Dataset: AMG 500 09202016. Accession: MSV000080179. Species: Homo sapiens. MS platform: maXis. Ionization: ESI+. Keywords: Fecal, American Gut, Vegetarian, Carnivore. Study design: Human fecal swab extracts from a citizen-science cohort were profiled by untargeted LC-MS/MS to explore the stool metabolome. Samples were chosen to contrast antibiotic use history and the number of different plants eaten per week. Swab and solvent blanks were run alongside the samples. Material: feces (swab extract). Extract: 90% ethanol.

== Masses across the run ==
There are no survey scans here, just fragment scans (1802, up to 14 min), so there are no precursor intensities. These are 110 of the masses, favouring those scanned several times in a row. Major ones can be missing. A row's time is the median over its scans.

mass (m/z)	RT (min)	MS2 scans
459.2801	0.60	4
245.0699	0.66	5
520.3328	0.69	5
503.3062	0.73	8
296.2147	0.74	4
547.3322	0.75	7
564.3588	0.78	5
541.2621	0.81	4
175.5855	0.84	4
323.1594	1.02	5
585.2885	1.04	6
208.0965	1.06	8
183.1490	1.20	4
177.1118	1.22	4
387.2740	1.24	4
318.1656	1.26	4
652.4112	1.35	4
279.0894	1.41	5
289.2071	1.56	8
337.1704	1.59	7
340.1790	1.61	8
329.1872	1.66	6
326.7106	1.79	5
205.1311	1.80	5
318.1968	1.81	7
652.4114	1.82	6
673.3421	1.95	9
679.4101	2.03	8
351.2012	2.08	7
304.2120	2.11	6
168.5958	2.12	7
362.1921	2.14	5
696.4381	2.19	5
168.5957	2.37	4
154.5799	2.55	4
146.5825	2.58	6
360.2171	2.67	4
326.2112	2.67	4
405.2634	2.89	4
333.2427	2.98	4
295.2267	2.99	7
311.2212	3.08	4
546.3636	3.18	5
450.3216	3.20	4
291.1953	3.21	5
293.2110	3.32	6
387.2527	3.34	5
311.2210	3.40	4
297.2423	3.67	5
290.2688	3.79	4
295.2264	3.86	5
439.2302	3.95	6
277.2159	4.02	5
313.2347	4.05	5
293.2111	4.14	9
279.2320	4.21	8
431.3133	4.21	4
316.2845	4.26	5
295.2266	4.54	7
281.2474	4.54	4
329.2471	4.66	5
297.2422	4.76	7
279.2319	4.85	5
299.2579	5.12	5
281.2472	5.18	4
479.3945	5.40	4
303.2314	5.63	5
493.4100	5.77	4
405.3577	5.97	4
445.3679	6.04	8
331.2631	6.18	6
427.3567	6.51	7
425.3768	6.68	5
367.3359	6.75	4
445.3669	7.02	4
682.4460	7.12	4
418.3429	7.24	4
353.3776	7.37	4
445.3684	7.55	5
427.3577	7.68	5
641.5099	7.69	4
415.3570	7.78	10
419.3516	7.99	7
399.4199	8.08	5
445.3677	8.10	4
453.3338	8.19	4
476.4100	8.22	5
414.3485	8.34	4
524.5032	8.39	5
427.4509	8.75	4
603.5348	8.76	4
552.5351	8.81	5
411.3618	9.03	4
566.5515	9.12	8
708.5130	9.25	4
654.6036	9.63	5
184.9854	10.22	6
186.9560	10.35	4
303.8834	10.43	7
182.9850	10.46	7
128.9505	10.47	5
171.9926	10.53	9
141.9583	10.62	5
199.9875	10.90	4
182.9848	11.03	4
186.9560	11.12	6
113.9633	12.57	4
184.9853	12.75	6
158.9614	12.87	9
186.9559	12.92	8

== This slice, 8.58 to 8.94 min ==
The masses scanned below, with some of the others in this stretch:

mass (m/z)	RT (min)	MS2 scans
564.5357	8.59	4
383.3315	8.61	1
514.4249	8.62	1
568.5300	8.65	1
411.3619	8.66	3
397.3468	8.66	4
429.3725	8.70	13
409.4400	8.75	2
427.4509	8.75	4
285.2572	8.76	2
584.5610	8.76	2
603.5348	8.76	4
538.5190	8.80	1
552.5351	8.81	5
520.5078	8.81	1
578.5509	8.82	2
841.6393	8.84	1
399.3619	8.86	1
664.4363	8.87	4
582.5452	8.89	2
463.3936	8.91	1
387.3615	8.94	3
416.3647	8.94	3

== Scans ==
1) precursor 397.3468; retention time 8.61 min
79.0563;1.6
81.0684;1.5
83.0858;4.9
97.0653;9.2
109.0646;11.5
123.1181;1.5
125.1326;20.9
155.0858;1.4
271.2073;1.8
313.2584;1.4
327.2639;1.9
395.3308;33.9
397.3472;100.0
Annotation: C28H45O+; most likely C28H44O as [M+H]+. No structure assigned. Estimated probability 0.95. Likely class: Steroids and steroid derivatives.
Candidates for C28H44O [M+H]+, with the chance of each:
- CC(C)C(C)C=CC(C)C1CCC2C3CCC4=CC(=O)CCC4(C)C3CCC12C 0.45
- CCC(C=CCC1CCC2C3CCC4=CC(=O)CCC4(C)C3CCC12C)C(C)C 0.07
- C=CC(C)CCCC(C)C1CCC2C3CCC4=CC(=O)CCC4(C)C3CCC12C 0.05
- not listed 0.43
Fragment ions:
- m/z 83.0858 C6H11+
- m/z 97.0653 C6H9O+
- m/z 109.0646 C7H9O+
- m/z 125.1326 C9H17+
- m/z 155.0858 C12H11+
- m/z 397.3472 precursor

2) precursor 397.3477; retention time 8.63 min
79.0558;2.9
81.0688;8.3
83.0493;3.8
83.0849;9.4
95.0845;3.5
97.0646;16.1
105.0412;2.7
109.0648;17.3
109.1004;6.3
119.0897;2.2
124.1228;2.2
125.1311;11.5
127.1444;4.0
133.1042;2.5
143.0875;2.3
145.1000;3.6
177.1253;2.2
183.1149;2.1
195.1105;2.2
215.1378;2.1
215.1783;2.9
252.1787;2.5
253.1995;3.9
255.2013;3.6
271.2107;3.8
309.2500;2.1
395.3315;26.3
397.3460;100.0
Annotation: C28H45O+; most likely C28H44O as [M+H]+. No structure assigned. Estimated probability 0.87. Likely class: Steroids and steroid derivatives. This scan alone may not settle the call.
Candidates for C28H44O [M+H]+, with the chance of each:
- CC(C)C(C)C=CC(C)C1CCC2C3CCC4=CC(=O)CCC4(C)C3CCC12C 0.37
- CCC(C=CCC1CCC2C3CCC4=CC(=O)CCC4(C)C3CCC12C)C(C)C 0.05
- CC(C)=CCCC(C)(C)C1CCC2C3CCC4=CC(=O)CCC4(C)C3CCC21C 0.03
- not listed 0.55
Fragment ions:
- m/z 81.0688 C6H9+
- m/z 83.0493 C5H7O+
- m/z 83.0849 C6H11+
- m/z 95.0845 C7H11+
- m/z 97.0646 C6H9O+
- m/z 109.0648 C7H9O+
- m/z 109.1004 C8H13+
- m/z 145.1000 C11H13+
- m/z 215.1783 C16H23+
- m/z 397.3460 precursor

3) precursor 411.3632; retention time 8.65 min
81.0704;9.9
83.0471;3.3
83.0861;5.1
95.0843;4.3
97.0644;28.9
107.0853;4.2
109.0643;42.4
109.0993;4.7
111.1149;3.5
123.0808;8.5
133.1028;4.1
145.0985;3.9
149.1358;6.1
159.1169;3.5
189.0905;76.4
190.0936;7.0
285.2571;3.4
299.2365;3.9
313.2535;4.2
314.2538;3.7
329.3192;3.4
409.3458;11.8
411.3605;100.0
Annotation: Best ion formula, uncertain: C29H47O+. This scan alone may not settle the call. Estimated probability 0.68.
Candidates for C29H46O [M+H]+, with the chance of each:
- Stigmasta-4,22-dien-3-one, CCC(C=CC(C)C1CCC2C3CCC4=CC(=O)CCC4(C)C3CCC12C)C(C)C 0.09
- C=C(CCC(C)C1CCC2C3CCC4=CC(=O)CCC4(C)C3CCC12C)C(C)(C)C 0.06
- CC(C)=C(C)CCC(C)C1CCC2C3C(C)CC4=CC(=O)CCC4(C)C3CCC12C 0.05
- C=C(C)C(C)(C)CCC(C)C1CCC2C3CCC4=CC(=O)CCC4(C)C3CCC12C 0.03
- not listed 0.77
Fragment ions:
- m/z 81.0704 C6H9+
- m/z 83.0861 C6H11+
- m/z 97.0644 C6H9O+
- m/z 107.0853 C8H11+
- m/z 109.0643 C7H9O+
- m/z 123.0808 C8H11O+
- m/z 159.1169 C12H15+
- m/z 285.2571 C21H33+
- m/z 299.2365 C21H31O+
- m/z 329.3192 C24H41+ loss of C5H6O
- m/z 411.3605 precursor

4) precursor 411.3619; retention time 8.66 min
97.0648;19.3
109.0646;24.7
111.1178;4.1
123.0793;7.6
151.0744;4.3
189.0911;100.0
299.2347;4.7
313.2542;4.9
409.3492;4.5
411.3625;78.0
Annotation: Best ion formula, uncertain: C29H47O+. This scan alone may not settle the call.

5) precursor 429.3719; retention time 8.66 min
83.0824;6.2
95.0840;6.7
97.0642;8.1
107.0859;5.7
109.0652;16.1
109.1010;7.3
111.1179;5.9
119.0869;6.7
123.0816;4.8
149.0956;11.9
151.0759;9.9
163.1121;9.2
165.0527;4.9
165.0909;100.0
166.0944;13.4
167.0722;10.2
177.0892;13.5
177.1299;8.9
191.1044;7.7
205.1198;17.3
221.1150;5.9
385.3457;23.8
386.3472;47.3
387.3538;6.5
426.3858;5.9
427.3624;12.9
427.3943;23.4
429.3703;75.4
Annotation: The ion is C29H49O2+. This scan alone may not settle the call. Estimated probability 0.94.
Fragment ions:
- m/z 97.0642 C6H9O+
- m/z 107.0859 C8H11+
- m/z 109.0652 C7H9O+
- m/z 109.1010 C8H13+
- m/z 149.0956 C10H13O+
- m/z 151.0759 C9H11O2+
- m/z 163.1121 C11H15O+
- m/z 165.0909 C10H13O2+
- m/z 385.3457 C27H45O+ loss of C2H4O
- m/z 429.3703 precursor

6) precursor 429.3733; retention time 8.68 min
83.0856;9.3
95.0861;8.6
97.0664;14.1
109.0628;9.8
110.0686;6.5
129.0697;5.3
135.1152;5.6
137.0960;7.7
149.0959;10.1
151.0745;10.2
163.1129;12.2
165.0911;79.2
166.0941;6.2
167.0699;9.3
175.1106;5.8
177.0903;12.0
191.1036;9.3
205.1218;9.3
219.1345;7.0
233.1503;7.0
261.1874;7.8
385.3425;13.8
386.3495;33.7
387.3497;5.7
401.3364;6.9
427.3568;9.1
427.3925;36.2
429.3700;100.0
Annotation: The ion is C29H49O2+. This scan alone may not settle the call.

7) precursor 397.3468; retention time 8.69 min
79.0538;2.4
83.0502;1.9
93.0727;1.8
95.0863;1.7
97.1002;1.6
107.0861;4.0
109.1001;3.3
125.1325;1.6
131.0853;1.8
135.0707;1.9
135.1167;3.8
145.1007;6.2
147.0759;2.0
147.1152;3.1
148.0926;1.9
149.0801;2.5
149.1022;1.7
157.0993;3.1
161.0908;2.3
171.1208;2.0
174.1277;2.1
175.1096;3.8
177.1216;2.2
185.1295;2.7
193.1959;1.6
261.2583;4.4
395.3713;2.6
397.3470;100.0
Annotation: C28H45O+; most likely C28H44O as [M+H]+. No structure assigned.

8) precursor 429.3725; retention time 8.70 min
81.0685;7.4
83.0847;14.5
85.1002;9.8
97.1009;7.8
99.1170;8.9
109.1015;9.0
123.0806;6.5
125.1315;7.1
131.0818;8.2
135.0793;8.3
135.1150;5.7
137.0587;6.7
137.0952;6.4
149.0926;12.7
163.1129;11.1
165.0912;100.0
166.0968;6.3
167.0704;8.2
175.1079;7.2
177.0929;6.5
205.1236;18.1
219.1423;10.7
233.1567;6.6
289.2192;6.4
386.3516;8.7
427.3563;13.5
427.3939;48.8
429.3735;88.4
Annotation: The ion is C29H49O2+. This scan alone may not settle the call.

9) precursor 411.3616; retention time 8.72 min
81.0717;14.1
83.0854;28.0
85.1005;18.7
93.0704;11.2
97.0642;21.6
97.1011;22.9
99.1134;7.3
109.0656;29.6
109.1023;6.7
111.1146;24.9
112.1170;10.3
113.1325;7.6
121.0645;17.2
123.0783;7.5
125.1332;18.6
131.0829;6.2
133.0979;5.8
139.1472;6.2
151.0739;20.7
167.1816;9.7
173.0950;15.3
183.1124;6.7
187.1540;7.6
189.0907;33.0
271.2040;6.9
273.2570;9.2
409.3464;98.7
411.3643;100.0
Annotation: Small ions: 121.0645 C8H9O+, 113.1325 C8H17+, 97.1011 C7H13+, 97.0642 C6H9O+, 85.1005 C6H13+, 83.0854 C6H11+.

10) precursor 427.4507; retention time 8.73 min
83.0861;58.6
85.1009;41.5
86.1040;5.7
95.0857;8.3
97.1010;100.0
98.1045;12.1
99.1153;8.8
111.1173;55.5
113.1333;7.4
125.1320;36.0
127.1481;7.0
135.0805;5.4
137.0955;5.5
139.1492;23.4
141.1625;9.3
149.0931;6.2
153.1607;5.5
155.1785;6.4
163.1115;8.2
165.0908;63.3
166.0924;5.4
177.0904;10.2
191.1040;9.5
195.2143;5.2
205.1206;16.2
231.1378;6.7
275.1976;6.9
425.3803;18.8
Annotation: Best ion formula, uncertain: C28H59O2+. Estimated probability 0.51.
Candidates for C28H58O2 [M+H]+, with the chance of each:
- 1,28-Octacosanediol, OCCCCCCCCCCCCCCCCCCCCCCCCCCCCO 0.12
- not listed 0.88
Fragment ions:
- m/z 83.0861 C6H11+
- m/z 85.1009 C6H13+
- m/z 95.0857 C7H11+
- m/z 97.1010 C7H13+
- m/z 111.1173 C8H15+
- m/z 113.1333 C8H17+
- m/z 125.1320 C9H17+
- m/z 127.1481 C9H19+
- m/z 155.1785 C11H23+

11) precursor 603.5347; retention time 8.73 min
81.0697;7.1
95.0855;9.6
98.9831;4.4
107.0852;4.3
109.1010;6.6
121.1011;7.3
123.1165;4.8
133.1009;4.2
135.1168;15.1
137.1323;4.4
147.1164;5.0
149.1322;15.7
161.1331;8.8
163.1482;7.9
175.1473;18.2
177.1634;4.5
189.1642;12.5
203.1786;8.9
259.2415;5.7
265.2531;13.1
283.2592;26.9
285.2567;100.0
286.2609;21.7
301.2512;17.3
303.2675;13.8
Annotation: Best ion formula, uncertain: C39H71O4+. The call may need more than this one scan. Estimated probability 0.52.
Fragment ions:
- m/z 81.0697 C6H9+
- m/z 95.0855 C7H11+
- m/z 107.0852 C8H11+
- m/z 109.1010 C8H13+
- m/z 121.1011 C9H13+
- m/z 123.1165 C9H15+
- m/z 133.1009 C10H13+
- m/z 135.1168 C10H15+
- m/z 137.1323 C10H17+
- m/z 147.1164 C11H15+
- m/z 149.1322 C11H17+
- m/z 161.1331 C12H17+
- m/z 163.1482 C12H19+
- m/z 175.1473 C13H19+
- m/z 177.1634 C13H21+
- m/z 189.1642 C14H21+
- m/z 203.1786 C15H23+
- m/z 259.2415 C19H31+
- m/z 285.2567 C21H33+
- m/z 301.2512 C21H33O+
- m/z 303.2675 C21H35O+

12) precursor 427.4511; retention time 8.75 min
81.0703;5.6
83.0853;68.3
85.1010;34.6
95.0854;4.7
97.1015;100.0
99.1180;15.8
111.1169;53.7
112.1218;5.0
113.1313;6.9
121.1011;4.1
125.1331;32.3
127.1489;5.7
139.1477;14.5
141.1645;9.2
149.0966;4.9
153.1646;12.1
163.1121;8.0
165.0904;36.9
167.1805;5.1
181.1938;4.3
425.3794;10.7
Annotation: Best ion formula, uncertain: C28H59O2+. Estimated probability 0.51.
Candidates for C28H58O2 [M+H]+, with the chance of each:
- 1,28-Octacosanediol, OCCCCCCCCCCCCCCCCCCCCCCCCCCCCO 0.12
- not listed 0.88
Fragment ions:
- m/z 81.0703 C6H9+
- m/z 83.0853 C6H11+
- m/z 85.1010 C6H13+
- m/z 95.0854 C7H11+
- m/z 97.1015 C7H13+
- m/z 111.1169 C8H15+
- m/z 125.1331 C9H17+
- m/z 139.1477 C10H19+
- m/z 141.1645 C10H21+
- m/z 181.1938 C13H25+

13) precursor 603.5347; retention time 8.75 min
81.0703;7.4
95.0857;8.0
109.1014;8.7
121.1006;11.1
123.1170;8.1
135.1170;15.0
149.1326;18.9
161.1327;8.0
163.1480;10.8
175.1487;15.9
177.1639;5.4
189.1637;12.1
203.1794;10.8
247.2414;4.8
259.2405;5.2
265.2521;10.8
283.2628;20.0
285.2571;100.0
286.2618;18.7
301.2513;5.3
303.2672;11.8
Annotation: Ranked ion formulas (unconfirmed): C39H71O4+ 0.81. The first would be C39H70O4 as [M+H]+. If C39H71O4+: assigned ions: 303.2672 C21H35O+, 301.2513 C21H33O+, 285.2571 C21H33+, 283.2628 C18H35O2+, 265.2521 C18H33O+, 247.2414 C18H31+, 203.1794 C15H23+, 189.1637 C14H21+, 177.1639 C13H21+, 175.1487 C13H19+, 163.1480 C12H19+, 161.1327 C12H17+, 149.1326 C11H17+, 135.1170 C10H15+, 123.1170 C9H15+, 121.1006 C9H13+, 109.1014 C8H13+, 95.0857 C7H11+, 81.0703 C6H9+.

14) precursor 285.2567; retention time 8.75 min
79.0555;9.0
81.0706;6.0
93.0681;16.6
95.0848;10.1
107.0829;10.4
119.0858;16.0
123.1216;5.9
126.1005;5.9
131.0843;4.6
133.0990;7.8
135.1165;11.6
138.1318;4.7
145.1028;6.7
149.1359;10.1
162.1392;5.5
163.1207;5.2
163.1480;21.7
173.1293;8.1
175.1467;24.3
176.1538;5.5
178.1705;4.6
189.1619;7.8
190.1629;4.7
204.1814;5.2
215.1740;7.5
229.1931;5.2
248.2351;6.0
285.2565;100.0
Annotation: Best ion formula, uncertain: C21H33+.

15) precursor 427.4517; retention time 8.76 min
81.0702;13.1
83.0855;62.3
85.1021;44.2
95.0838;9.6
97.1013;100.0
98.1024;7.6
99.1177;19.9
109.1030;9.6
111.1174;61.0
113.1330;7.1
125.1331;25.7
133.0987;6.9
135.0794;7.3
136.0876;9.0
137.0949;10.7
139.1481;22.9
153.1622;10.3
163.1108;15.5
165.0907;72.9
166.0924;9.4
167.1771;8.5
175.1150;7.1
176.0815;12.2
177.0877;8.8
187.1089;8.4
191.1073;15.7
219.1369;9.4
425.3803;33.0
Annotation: Ranked ion formulas (unconfirmed): C28H59O2+ 0.38. Small ions: 139.1481 C10H19+, 97.1013 C7H13+, 83.0855 C6H11+, 81.0702 C6H9+.

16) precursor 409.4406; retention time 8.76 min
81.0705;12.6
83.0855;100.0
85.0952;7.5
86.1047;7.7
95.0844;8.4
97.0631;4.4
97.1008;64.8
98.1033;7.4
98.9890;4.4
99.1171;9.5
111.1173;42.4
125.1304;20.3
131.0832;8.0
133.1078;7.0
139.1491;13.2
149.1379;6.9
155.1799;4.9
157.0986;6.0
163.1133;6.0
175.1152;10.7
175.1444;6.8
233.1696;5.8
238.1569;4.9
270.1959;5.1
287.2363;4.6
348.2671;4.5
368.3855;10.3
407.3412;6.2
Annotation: C28H57O+; most likely C28H56O as [M+H]+. No structure assigned. This scan alone may not settle the call. Estimated probability 0.88.
Fragment ions:
- m/z 81.0705 C6H9+
- m/z 83.0855 C6H11+
- m/z 95.0844 C7H11+
- m/z 97.1008 C7H13+
- m/z 99.1171 C7H15+
- m/z 111.1173 C8H15+
- m/z 155.1799 C11H23+

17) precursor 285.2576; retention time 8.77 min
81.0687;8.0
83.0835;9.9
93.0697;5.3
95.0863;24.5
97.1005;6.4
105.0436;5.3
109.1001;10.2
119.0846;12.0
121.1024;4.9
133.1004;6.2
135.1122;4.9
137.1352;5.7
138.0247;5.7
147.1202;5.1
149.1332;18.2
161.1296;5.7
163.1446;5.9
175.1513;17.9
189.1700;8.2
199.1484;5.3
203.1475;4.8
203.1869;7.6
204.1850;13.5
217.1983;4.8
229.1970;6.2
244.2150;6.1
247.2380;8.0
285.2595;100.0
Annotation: Small ions: 133.1004 C10H13+, 97.1005 C7H13+, 93.0697 C7H9+.

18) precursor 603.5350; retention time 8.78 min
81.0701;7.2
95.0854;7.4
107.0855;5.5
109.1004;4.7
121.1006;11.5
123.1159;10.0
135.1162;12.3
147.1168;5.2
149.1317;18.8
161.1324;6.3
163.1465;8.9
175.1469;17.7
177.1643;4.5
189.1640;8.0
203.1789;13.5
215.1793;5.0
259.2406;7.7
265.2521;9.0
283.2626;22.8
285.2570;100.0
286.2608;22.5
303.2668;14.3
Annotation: Ranked ion formulas (unconfirmed): C39H71O4+ 0.74. The first would be C39H70O4 as [M+H]+. If C39H71O4+: assigned ions: 303.2668 C21H35O+, 285.2570 C21H33+, 283.2626 C18H35O2+, 265.2521 C18H33O+, 259.2406 C19H31+, 215.1793 C16H23+, 203.1789 C15H23+, 189.1640 C14H21+, 177.1643 C13H21+, 175.1469 C13H19+, 161.1324 C12H17+, 149.1317 C11H17+, 147.1168 C11H15+, 135.1162 C10H15+, 123.1159 C9H15+, 121.1006 C9H13+, 109.1004 C8H13+, 107.0855 C8H11+, 95.0854 C7H11+, 81.0701 C6H9+.

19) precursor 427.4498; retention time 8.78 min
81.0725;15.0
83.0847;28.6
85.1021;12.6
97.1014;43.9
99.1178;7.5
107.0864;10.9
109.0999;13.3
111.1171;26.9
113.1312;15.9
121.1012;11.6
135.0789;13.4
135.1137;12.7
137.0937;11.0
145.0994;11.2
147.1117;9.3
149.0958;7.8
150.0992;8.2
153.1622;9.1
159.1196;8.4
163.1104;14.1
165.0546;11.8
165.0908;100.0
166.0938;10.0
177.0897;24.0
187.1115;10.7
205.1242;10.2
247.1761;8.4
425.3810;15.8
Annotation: Ranked ion formulas (unconfirmed): C28H59O2+ 0.35. Small ions: 165.0908 C10H13O2+, 149.0958 C10H13O+, 121.1012 C9H13+, 111.1171 C8H15+, 97.1014 C7H13+.

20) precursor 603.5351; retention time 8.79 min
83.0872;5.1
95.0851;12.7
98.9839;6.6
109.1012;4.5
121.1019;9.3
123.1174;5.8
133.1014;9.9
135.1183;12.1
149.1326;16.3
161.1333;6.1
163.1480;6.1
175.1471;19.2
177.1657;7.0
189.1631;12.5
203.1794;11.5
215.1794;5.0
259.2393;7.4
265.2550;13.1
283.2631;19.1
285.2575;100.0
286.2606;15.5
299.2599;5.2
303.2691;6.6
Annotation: Ranked ion formulas (unconfirmed): C39H71O4+ 0.68. The first would be C39H70O4 as [M+H]+. If C39H71O4+: assigned product ions: 285.2575 C21H33+, 283.2631 C18H35O2+, 215.1794 C16H23+, 203.1794 C15H23+, 189.1631 C14H21+, 175.1471 C13H19+, 163.1480 C12H19+, 149.1326 C11H17+, 133.1014 C10H13+, 123.1174 C9H15+, 121.1019 C9H13+, 109.1012 C8H13+, 95.0851 C7H11+.

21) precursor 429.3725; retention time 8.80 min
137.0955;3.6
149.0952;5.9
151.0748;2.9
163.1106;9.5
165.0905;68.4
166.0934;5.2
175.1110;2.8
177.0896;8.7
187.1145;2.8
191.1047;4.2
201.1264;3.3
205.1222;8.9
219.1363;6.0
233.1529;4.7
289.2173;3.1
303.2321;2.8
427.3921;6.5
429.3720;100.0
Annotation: C29H49O2+; most likely C29H48O2 as [M+H]+. No structure assigned. Estimated probability 0.71. Likely class: Prenol lipids.
Fragment ions:
- m/z 137.0955 C9H13O+
- m/z 149.0952 C10H13O+
- m/z 151.0748 C9H11O2+
- m/z 163.1106 C11H15O+
- m/z 165.0905 C10H13O2+
- m/z 175.1110 C12H15O+
- m/z 201.1264 C14H17O+
- m/z 205.1222 C13H17O2+
- m/z 233.1529 C15H21O2+
- m/z 303.2321 C20H31O2+
- m/z 429.3720 precursor

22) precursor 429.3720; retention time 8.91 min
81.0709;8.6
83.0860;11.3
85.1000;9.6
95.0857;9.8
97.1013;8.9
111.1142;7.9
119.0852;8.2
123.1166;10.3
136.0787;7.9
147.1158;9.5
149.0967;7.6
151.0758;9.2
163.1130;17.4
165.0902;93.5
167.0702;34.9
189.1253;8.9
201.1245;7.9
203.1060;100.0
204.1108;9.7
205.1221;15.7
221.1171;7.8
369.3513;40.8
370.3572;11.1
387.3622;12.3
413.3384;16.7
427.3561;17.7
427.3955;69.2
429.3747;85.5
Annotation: Precursor loses C2H2O to 387.3622, C2H4O2 to 369.3513. Small ions: 167.0702 C9H11O3+, 123.1166 C9H15+, 119.0852 C9H11+, 97.1013 C7H13+, 95.0857 C7H11+, 83.0860 C6H11+.

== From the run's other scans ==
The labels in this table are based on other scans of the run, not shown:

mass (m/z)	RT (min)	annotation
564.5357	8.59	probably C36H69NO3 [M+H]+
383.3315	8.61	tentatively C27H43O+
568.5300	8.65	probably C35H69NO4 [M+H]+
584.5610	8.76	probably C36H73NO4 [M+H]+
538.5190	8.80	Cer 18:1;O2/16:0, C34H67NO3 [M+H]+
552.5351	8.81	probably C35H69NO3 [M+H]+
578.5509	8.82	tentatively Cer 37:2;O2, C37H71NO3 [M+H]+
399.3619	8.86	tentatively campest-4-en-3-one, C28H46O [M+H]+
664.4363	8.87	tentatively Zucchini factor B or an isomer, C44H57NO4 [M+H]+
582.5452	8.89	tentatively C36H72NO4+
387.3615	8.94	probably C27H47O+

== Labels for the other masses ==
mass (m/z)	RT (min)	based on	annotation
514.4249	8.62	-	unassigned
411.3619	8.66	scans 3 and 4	tentatively C29H47O+
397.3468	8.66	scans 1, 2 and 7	probably C28H44O [M+H]+
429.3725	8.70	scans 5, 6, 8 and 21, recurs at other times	probably C29H48O2 [M+H]+ (perhaps background, or a peak's tail)
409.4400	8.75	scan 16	probably C28H56O [M+H]+
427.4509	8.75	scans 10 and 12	tentatively C28H59O2+
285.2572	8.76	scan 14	tentatively C21H33+
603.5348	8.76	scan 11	tentatively C39H71O4+
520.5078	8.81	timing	probably [M+H-H2O]+ of the molecule that gives 538.5190 (Cer 18:1;O2/16:0)
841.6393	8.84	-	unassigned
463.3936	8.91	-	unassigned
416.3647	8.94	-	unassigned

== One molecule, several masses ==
- At 8.80 min, 2 masses probably come from one molecule, Cer 18:1;O2/16:0 (C34H67NO3): 538.5190 [M+H]+ and 520.5078 [M+H-H2O]+.